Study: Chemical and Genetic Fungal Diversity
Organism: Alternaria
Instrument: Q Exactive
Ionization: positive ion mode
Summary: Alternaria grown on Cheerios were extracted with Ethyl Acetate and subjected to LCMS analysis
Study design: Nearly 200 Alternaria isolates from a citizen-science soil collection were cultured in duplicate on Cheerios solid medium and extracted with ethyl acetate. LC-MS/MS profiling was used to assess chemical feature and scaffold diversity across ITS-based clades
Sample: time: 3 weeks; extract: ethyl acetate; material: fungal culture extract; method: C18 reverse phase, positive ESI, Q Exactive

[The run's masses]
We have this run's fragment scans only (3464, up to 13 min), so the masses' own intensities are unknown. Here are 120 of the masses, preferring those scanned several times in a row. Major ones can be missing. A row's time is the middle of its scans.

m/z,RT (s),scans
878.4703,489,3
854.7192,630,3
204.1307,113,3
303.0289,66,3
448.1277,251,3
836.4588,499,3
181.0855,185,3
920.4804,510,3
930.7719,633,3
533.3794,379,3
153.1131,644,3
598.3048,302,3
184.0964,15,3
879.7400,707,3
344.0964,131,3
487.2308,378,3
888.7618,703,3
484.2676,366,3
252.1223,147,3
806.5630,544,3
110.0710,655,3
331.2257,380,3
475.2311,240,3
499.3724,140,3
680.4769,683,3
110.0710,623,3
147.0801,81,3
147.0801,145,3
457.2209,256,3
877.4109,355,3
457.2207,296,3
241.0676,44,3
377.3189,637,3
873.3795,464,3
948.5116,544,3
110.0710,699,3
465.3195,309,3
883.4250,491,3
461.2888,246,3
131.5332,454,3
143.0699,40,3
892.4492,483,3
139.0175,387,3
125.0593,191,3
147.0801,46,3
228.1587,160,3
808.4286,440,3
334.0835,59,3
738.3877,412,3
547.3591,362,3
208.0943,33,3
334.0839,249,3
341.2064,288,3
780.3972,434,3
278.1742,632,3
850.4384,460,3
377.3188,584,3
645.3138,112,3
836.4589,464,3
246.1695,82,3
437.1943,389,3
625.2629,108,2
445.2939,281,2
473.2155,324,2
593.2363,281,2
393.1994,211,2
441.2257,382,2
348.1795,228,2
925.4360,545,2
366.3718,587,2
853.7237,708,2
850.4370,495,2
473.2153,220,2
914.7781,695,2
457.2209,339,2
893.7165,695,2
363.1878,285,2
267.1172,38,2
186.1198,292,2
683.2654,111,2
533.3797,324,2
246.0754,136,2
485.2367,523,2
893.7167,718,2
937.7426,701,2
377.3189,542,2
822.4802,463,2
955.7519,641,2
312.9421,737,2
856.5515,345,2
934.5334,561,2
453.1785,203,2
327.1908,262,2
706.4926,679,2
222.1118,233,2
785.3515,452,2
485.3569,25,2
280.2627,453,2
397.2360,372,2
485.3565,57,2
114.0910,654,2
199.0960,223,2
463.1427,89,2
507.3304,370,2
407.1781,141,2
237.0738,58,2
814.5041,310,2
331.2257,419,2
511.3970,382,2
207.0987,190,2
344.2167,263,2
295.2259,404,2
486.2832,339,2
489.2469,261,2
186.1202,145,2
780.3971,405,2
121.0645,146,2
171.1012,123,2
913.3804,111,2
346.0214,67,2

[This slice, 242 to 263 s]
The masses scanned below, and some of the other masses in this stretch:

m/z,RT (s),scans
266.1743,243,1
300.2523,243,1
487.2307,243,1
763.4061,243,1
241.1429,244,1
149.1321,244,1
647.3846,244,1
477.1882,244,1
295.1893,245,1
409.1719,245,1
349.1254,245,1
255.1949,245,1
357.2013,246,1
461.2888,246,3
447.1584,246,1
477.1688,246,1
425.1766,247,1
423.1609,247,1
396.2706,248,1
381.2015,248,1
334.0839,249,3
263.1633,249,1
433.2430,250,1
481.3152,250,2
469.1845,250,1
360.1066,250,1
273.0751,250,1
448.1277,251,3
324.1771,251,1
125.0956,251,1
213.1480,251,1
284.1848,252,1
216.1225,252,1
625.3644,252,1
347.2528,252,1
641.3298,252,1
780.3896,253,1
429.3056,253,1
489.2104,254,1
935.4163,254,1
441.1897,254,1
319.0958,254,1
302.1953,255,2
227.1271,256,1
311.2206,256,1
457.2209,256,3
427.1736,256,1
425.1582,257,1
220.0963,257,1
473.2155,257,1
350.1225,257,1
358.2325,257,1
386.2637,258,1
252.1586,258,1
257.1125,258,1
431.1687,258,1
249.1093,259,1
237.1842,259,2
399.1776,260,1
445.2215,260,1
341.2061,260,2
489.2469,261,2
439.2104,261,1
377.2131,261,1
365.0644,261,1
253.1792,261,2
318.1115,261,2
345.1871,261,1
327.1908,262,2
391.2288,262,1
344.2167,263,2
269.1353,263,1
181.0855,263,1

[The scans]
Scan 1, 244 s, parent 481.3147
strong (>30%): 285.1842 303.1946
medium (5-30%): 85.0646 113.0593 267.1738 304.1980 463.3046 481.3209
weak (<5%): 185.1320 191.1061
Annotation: Ion C27H45O7+, likely [M+H]+ of C27H44O7; structure open.
Assigned peaks:
- 463.3046: C27H43O6+
- 303.1946: C19H27O3+
- 191.1061: C12H15O2+
- 185.1320: C14H17+
- 113.0593: C6H9O2+
- 85.0646: C5H9O+

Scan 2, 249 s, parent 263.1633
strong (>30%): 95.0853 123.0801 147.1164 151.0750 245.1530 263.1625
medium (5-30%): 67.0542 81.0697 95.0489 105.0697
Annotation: Ion formula C16H23O3+; adduct and structure open.
Assigned peaks:
- 263.1625: C16H23O3+ precursor
- 245.1530: C16H21O2+
- 151.0750: C9H11O2+
- 147.1164: C11H15+
- 123.0801: C8H11O+
- 105.0697: C8H9+
- 95.0853: C7H11+
- 95.0489: C6H7O+
- 81.0697: C6H9+
- 67.0542: C5H7+
Structure candidates for C16H24O4 [M+H-H2O]+, most likely first:
- CC1CCCC=CC2CC(O)CC2C(O)C=CC(=O)O1, p=0.28
- other, p=0.72

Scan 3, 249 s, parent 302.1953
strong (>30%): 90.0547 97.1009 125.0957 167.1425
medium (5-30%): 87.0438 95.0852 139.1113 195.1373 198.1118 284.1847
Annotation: Ion C15H28NO5+, likely [M+H]+ of C15H27NO5; structure open.
Assigned peaks:
- 284.1847: C15H26NO4+
- 198.1118: C10H16NO3+
- 195.1373: C12H19O2+
- 167.1425: C11H19O+
- 139.1113: C9H15O+
- 125.0957: C8H13O+
- 97.1009: C7H13+
- 95.0852: C7H11+
- 90.0547: C3H8NO2+
- 87.0438: C4H7O2+

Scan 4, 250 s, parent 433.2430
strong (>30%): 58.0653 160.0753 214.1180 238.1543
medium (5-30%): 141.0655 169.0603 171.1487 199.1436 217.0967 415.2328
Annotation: Tentatively CC(C)CC1NC(=O)C(C)N(C)C(=O)CNC(=O)C(C(O)c2ccccc2)N(C)C1=O or a related isomer (C22H32N4O5, [M+H]+). Likely class: Carboxylic acids and derivatives.
Assigned peaks:
- 415.2328: C22H31N4O4+
- 238.1543: C12H20N3O2+
- 217.0967: C12H13N2O2+
- 214.1180: C9H16N3O3+
- 199.1436: C10H19N2O2+
- 171.1487: C9H19N2O+
- 169.0603: C7H9N2O3+
- 160.0753: C10H10NO+
- 141.0655: C6H9N2O2+
- 58.0653: C3H8N+

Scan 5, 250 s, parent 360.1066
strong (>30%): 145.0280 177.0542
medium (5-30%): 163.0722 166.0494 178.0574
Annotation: Ion C18H18NO7+, likely [M+H]+ of C18H17NO7; structure open.
Assigned peaks:
- 177.0542: C10H9O3+
- 166.0494: C8H8NO3+
- 145.0280: C9H5O2+

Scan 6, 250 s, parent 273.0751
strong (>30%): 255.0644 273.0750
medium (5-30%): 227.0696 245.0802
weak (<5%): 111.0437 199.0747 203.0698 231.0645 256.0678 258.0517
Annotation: Ion formula C15H13O5+; adduct and structure open.
Assigned peaks:
- 273.0750: C15H13O5+ precursor
- 255.0644: C15H11O4+
- 245.0802: C14H13O4+
- 231.0645: C13H11O4+
- 227.0696: C14H11O3+
- 203.0698: C12H11O3+
- 199.0747: C13H11O2+
- 111.0437: C6H7O2+

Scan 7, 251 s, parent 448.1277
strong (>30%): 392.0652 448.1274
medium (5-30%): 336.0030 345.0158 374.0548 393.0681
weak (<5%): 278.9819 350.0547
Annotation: Likely metal adduct ion.

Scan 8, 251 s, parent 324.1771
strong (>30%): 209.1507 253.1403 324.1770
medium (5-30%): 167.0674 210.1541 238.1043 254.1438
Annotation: Appears at about the same time as scan 3, and together they fit one molecule, C15H27NO5, as [M+H]+ there and [M+Na]+ here. So this ion is probably C15H27NNaO5+.
Assigned peaks:
- 324.1770: C15H27NNaO5+ precursor
- 253.1403: C12H22NaO4+
- 238.1043: C10H17NNaO4+
- 209.1507: C11H22NaO2+
- 167.0674: C7H12NaO3+
Structure candidates for C15H27NO5 [M+Na]+, most likely first:
- CC(NC(=O)C(C)C1CCC(CC(O)C(C)C)O1)C(=O)O (in silico), p=0.06
- CCC(O)C(C)C1CCC(C(C)C(=O)NC(C)C(=O)O)O1 (in silico), p=0.05
- other, p=0.89

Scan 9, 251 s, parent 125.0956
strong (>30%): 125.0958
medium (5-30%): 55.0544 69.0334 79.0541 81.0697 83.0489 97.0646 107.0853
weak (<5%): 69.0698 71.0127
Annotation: Ion formula C8H13O+; adduct and structure open.
Assigned peaks:
- 125.0958: C8H13O+ precursor
- 107.0853: C8H11+
- 97.0646: C6H9O+
- 83.0489: C5H7O+
- 81.0697: C6H9+
- 79.0541: C6H7+
- 69.0698: C5H9+
- 69.0334: C4H5O+
- 55.0544: C4H7+

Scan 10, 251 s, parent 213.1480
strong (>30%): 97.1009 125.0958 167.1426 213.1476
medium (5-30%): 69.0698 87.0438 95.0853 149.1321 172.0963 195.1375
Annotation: Ion C12H21O3+, likely [M+H]+ of C12H20O3; structure open.
Assigned peaks:
- 213.1476: C12H21O3+ precursor
- 195.1375: C12H19O2+
- 167.1426: C11H19O+
- 149.1321: C11H17+
- 125.0958: C8H13O+
- 97.1009: C7H13+
- 95.0853: C7H11+
- 87.0438: C4H7O2+
- 69.0698: C5H9+

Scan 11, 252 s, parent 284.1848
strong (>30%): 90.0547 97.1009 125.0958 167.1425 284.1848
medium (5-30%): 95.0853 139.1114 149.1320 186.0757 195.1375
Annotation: Appears at about the same time as scan 3, and the two masses fit one molecule, C15H27NO5, as [M+H]+ there and [M+H-H2O]+ here. That would make the ion C15H26NO4+.
Assigned peaks:
- 284.1848: C15H26NO4+ precursor
- 195.1375: C12H19O2+
- 186.0757: C8H12NO4+
- 167.1425: C11H19O+
- 149.1320: C11H17+
- 139.1114: C9H15O+
- 125.0958: C8H13O+
- 97.1009: C7H13+
- 95.0853: C7H11+
- 90.0547: C3H8NO2+

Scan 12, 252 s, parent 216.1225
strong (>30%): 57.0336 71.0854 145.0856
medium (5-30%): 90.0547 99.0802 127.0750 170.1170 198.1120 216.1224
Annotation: Ion formula C10H18NO4+; adduct and structure open.
Assigned peaks:
- 216.1224: C10H18NO4+ precursor
- 198.1120: C10H16NO3+
- 170.1170: C9H16NO2+
- 145.0856: C7H13O3+
- 127.0750: C7H11O2+
- 99.0802: C6H11O+
- 90.0547: C3H8NO2+
- 71.0854: C5H11+
- 57.0336: C3H5O+

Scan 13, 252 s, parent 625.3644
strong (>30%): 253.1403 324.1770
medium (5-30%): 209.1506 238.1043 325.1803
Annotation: Elutes with scan 3, and the two masses fit one molecule, C15H27NO5, as [M+H]+ there and [2M+Na]+ here. That would make the ion C30H54N2NaO10+.
Assigned peaks:
- 324.1770: C15H27NNaO5+
- 253.1403: C12H22NaO4+
- 238.1043: C10H17NNaO4+
- 209.1506: C11H22NaO2+

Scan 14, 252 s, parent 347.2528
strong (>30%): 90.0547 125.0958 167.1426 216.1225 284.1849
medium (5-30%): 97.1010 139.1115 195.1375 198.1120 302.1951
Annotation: Best ion formula, uncertain: C17H35N2O5+. A better scan would help confirm this.
Assigned peaks:
- 302.1951: C15H28NO5+
- 284.1849: C15H26NO4+
- 216.1225: C10H18NO4+
- 167.1426: C11H19O+
- 139.1115: C9H15O+
- 125.0958: C8H13O+
- 97.1010: C7H13+
- 90.0547: C3H8NO2+

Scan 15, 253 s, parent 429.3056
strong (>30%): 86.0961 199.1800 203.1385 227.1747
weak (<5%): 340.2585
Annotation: Ion C21H41N4O5+, likely [M+H]+ of C21H40N4O5; structure open.
Assigned peaks:
- 340.2585: C18H34N3O3+
- 227.1747: C12H23N2O2+
- 203.1385: C9H19N2O3+
- 199.1800: C11H23N2O+
- 86.0961: C5H12N+

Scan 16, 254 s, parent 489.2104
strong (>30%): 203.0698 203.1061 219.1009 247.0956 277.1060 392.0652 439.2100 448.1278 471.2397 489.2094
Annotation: Not annotated.

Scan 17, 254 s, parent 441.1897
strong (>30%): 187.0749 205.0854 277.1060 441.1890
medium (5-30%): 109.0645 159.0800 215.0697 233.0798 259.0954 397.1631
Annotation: Ion formula C25H29O7+; adduct and structure open.
Assigned peaks:
- 441.1890: C25H29O7+ precursor
- 397.1631: C23H25O6+
- 277.1060: C15H17O5+
- 259.0954: C15H15O4+
- 233.0798: C13H13O4+
- 215.0697: C13H11O3+
- 205.0854: C12H13O3+
- 187.0749: C12H11O2+
- 159.0800: C11H11O+
- 109.0645: C7H9O+

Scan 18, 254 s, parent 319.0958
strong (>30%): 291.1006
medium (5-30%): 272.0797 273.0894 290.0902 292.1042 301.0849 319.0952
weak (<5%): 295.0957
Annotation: Ion formula C20H15O4+; adduct and structure open.
Assigned peaks:
- 319.0952: C20H15O4+ precursor
- 301.0849: C20H13O3+
- 291.1006: C19H15O3+
- 273.0894: C19H13O2+

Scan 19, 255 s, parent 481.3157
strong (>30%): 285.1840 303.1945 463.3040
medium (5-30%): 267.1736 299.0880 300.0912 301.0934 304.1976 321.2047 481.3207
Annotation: Ion C27H45O7+, likely [M+H]+ of C27H44O7; structure open.

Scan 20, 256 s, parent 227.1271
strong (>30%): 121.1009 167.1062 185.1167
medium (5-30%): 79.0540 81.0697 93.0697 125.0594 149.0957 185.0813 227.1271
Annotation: Ion C12H19O4+, likely [M+H]+ of C12H18O4; structure open.
Assigned peaks:
- 227.1271: C12H19O4+ precursor
- 185.1167: C10H17O3+
- 185.0813: C9H13O4+
- 167.1062: C10H15O2+
- 149.0957: C10H13O+
- 125.0594: C7H9O2+
- 121.1009: C9H13+
- 93.0697: C7H9+
- 81.0697: C6H9+
- 79.0540: C6H7+

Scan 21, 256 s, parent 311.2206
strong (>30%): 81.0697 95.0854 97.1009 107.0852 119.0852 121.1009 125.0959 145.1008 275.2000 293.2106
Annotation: Ion formula C18H31O4+; adduct and structure open.
Assigned peaks:
- 293.2106: C18H29O3+
- 275.2000: C18H27O2+
- 145.1008: C11H13+
- 125.0959: C8H13O+
- 121.1009: C9H13+
- 119.0852: C9H11+
- 107.0852: C8H11+
- 97.1009: C7H13+
- 95.0854: C7H11+
- 81.0697: C6H9+

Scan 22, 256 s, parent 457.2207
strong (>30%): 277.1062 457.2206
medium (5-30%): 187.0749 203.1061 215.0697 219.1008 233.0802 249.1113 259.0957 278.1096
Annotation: Ion formula C26H33O7+; adduct and structure open. A better scan would help confirm this.
Assigned peaks:
- 457.2206: C26H33O7+ precursor
- 277.1062: C15H17O5+
- 259.0957: C15H15O4+
- 249.1113: C14H17O4+
- 233.0802: C13H13O4+
- 219.1008: C13H15O3+
- 215.0697: C13H11O3+
- 203.1061: C13H15O2+
- 187.0749: C12H11O2+

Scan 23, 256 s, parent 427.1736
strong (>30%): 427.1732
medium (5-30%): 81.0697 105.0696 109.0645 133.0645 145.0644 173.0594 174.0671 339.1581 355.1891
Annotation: Best ion formula, uncertain: C24H27O7+.
Assigned peaks:
- 427.1732: C24H27O7+ precursor
- 355.1891: C22H27O4+
- 339.1581: C21H23O4+
- 174.0671: C11H10O2+•
- 173.0594: C11H9O2+
- 145.0644: C10H9O+
- 133.0645: C9H9O+
- 109.0645: C7H9O+
- 105.0696: C8H9+
- 81.0697: C6H9+

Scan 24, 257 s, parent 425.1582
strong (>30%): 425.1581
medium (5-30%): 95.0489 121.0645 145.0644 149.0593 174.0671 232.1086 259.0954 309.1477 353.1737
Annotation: Ion formula C24H25O7+; adduct and structure open.
Assigned peaks:
- 425.1581: C24H25O7+ precursor
- 353.1737: C22H25O4+
- 309.1477: C20H21O3+
- 259.0954: C15H15O4+
- 232.1086: C14H16O3+•
- 174.0671: C11H10O2+•
- 149.0593: C9H9O2+
- 145.0644: C10H9O+
- 121.0645: C8H9O+
- 95.0489: C6H7O+

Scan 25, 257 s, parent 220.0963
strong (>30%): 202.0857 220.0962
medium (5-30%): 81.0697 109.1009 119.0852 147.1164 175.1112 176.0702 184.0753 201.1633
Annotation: Precursor ion composition C12H14NO3+; no structure assigned.
Assigned peaks:
- 220.0962: C12H14NO3+ precursor
- 202.0857: C12H12NO2+
- 184.0753: C12H10NO+
- 176.0702: C10H10NO2+
- 119.0852: C9H11+
- 81.0697: C6H9+

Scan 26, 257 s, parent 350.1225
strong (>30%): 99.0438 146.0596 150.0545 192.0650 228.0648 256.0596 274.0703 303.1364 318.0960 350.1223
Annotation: Ion C17H20NO7+, likely [M+H]+ of C17H19NO7; structure open.
Assigned peaks:
- 350.1223: C17H20NO7+ precursor
- 318.0960: C16H16NO6+
- 274.0703: C14H12NO5+
- 256.0596: C14H10NO4+
- 228.0648: C13H10NO3+
- 192.0650: C10H10NO3+
- 150.0545: C8H8NO2+
- 146.0596: C9H8NO+
- 99.0438: C5H7O2+

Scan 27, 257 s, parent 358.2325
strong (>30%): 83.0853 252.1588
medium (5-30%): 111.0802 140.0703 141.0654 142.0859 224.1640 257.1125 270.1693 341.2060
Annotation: Ion C17H32N3O5+, likely [M+NH4]+ of C17H28N2O5; structure open.
Assigned peaks:
- 341.2060: C17H29N2O5+
- 270.1693: C14H24NO4+
- 257.1125: C11H17N2O5+
- 252.1588: C14H22NO3+
- 224.1640: C13H22NO2+
- 142.0859: C7H12NO2+
- 141.0654: C6H9N2O2+
- 140.0703: C7H10NO2+
- 111.0802: C7H11O+
- 83.0853: C6H11+

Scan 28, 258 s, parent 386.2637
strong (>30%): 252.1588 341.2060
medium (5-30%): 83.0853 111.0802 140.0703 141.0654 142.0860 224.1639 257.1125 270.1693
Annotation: Ion formula C19H36N3O5+; adduct and structure open.
Assigned peaks:
- 341.2060: C17H29N2O5+
- 270.1693: C14H24NO4+
- 257.1125: C11H17N2O5+
- 252.1588: C14H22NO3+
- 224.1639: C13H22NO2+
- 142.0860: C7H12NO2+
- 141.0654: C6H9N2O2+
- 140.0703: C7H10NO2+
- 111.0802: C7H11O+
- 83.0853: C6H11+

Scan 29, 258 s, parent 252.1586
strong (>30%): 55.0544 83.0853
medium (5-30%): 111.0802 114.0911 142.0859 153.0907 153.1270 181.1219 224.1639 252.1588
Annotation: Ion formula C14H22NO3+; adduct and structure open.
Assigned peaks:
- 252.1588: C14H22NO3+ precursor
- 224.1639: C13H22NO2+
- 181.1219: C11H17O2+
- 153.1270: C10H17O+
- 153.0907: C9H13O2+
- 142.0859: C7H12NO2+
- 114.0911: C6H12NO+
- 111.0802: C7H11O+
- 83.0853: C6H11+
- 55.0544: C4H7+

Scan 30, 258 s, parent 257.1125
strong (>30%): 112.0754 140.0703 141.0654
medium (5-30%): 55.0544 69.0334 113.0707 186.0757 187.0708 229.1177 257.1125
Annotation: Ion formula C11H17N2O5+; adduct and structure open.
Assigned peaks:
- 257.1125: C11H17N2O5+ precursor
- 229.1177: C10H17N2O4+
- 187.0708: C7H11N2O4+
- 186.0757: C8H12NO4+
- 141.0654: C6H9N2O2+
- 140.0703: C7H10NO2+
- 113.0707: C5H9N2O+
- 112.0754: C6H10NO+
- 69.0334: C4H5O+
- 55.0544: C4H7+

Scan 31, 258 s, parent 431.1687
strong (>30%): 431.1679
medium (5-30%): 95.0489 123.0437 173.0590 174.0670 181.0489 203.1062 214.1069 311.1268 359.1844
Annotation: By mass alone: 123.0437 C7H7O2+, 95.0489 C6H7O+.

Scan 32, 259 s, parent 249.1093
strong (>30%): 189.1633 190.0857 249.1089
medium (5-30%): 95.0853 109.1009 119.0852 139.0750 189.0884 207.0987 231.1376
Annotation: Elutes with scan 20, and together they fit one molecule, C12H18O4, as [M+H]+ there and [M+Na]+ here. So this ion is probably C12H18NaO4+.
Assigned peaks:
- 249.1089: C12H18NaO4+ precursor
- 207.0987: C10H16NaO3+
- 189.0884: C10H14NaO2+
- 139.0750: C8H11O2+
- 119.0852: C9H11+
- 109.1009: C8H13+
- 95.0853: C7H11+

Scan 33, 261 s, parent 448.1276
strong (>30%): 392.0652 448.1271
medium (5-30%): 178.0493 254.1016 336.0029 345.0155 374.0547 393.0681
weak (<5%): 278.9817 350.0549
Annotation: Likely metal adduct ion.

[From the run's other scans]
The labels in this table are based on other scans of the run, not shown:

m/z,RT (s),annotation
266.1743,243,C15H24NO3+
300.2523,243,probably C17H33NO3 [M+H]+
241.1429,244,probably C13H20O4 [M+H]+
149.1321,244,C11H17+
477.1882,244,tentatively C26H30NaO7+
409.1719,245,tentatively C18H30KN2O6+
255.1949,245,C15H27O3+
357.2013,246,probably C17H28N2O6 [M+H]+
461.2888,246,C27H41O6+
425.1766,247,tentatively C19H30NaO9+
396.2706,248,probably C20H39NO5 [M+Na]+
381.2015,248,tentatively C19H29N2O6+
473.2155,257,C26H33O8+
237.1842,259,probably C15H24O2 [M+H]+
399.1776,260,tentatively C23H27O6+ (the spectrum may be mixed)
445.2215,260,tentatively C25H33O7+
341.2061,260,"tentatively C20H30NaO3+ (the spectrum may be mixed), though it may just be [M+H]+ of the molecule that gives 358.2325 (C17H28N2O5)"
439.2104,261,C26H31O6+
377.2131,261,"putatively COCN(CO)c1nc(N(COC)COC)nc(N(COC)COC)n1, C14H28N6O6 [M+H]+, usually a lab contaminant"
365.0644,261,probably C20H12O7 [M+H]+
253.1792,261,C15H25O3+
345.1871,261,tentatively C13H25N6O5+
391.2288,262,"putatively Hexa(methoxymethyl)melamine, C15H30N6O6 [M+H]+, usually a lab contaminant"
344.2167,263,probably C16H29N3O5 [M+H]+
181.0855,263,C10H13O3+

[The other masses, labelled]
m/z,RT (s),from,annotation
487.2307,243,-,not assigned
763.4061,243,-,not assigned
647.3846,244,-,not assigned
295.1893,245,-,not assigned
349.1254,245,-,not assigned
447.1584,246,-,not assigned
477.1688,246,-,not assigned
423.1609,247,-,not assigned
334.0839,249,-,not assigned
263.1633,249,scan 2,C16H23O3+
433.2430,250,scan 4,"tentatively CC(C)CC1NC(=O)C(C)N(C)C(=O)CNC(=O)C(C(O)c2ccccc2)N(C)C1=O or an isomer, C22H32N4O5 [M+H]+"
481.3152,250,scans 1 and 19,probably C27H44O7 [M+H]+
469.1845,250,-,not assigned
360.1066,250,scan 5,probably C18H17NO7 [M+H]+
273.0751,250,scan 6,C15H13O5+
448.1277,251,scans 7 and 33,probably a metal adduct ion
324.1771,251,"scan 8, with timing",probably [M+Na]+ of the molecule that gives 302.1953 (C15H27NO5)
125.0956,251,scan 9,C8H13O+
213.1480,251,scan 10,probably C12H20O3 [M+H]+
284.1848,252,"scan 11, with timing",probably [M+H-H2O]+ of the molecule that gives 302.1953 (C15H27NO5)
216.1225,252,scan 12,C10H18NO4+
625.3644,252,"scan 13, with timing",probably [2M+Na]+ of the molecule that gives 302.1953 (C15H27NO5)
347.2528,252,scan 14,tentatively C17H35N2O5+
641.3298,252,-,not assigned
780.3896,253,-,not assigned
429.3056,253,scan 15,probably C21H40N4O5 [M+H]+
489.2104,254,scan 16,not assigned
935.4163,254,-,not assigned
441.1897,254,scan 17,C25H29O7+
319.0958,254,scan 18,C20H15O4+
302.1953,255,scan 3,probably C15H27NO5 [M+H]+
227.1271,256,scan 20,probably C12H18O4 [M+H]+
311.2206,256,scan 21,C18H31O4+
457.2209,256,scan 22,probably C26H33O7+
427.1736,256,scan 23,tentatively C24H27O7+
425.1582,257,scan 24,C24H25O7+
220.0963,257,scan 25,C12H14NO3+
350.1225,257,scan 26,probably C17H19NO7 [M+H]+
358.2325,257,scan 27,probably C17H28N2O5 [M+NH4]+
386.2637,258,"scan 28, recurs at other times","C19H36N3O5+ (perhaps background, or a peak's tail)"
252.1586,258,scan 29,C14H22NO3+
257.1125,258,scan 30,C11H17N2O5+
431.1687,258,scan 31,not assigned
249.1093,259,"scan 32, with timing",probably [M+Na]+ of the molecule that gives 227.1271 (C12H18O4)
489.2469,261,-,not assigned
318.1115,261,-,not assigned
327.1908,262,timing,probably [M+H-NH3]+ of the molecule that gives 344.2167 (C16H29N3O5)
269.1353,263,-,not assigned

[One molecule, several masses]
- At 255 s, 4 masses probably come from one molecule, C15H27NO5: 302.1953 [M+H]+, 324.1771 [M+Na]+, 284.1848 [M+H-H2O]+ and 625.3644 [2M+Na]+.
- At 256 s, 2 masses probably come from one molecule, C12H18O4: 227.1271 [M+H]+ and 249.1093 [M+Na]+.
- At 263 s, 2 masses probably come from one molecule, C16H29N3O5: 344.2167 [M+H]+ and 327.1908 [M+H-NH3]+.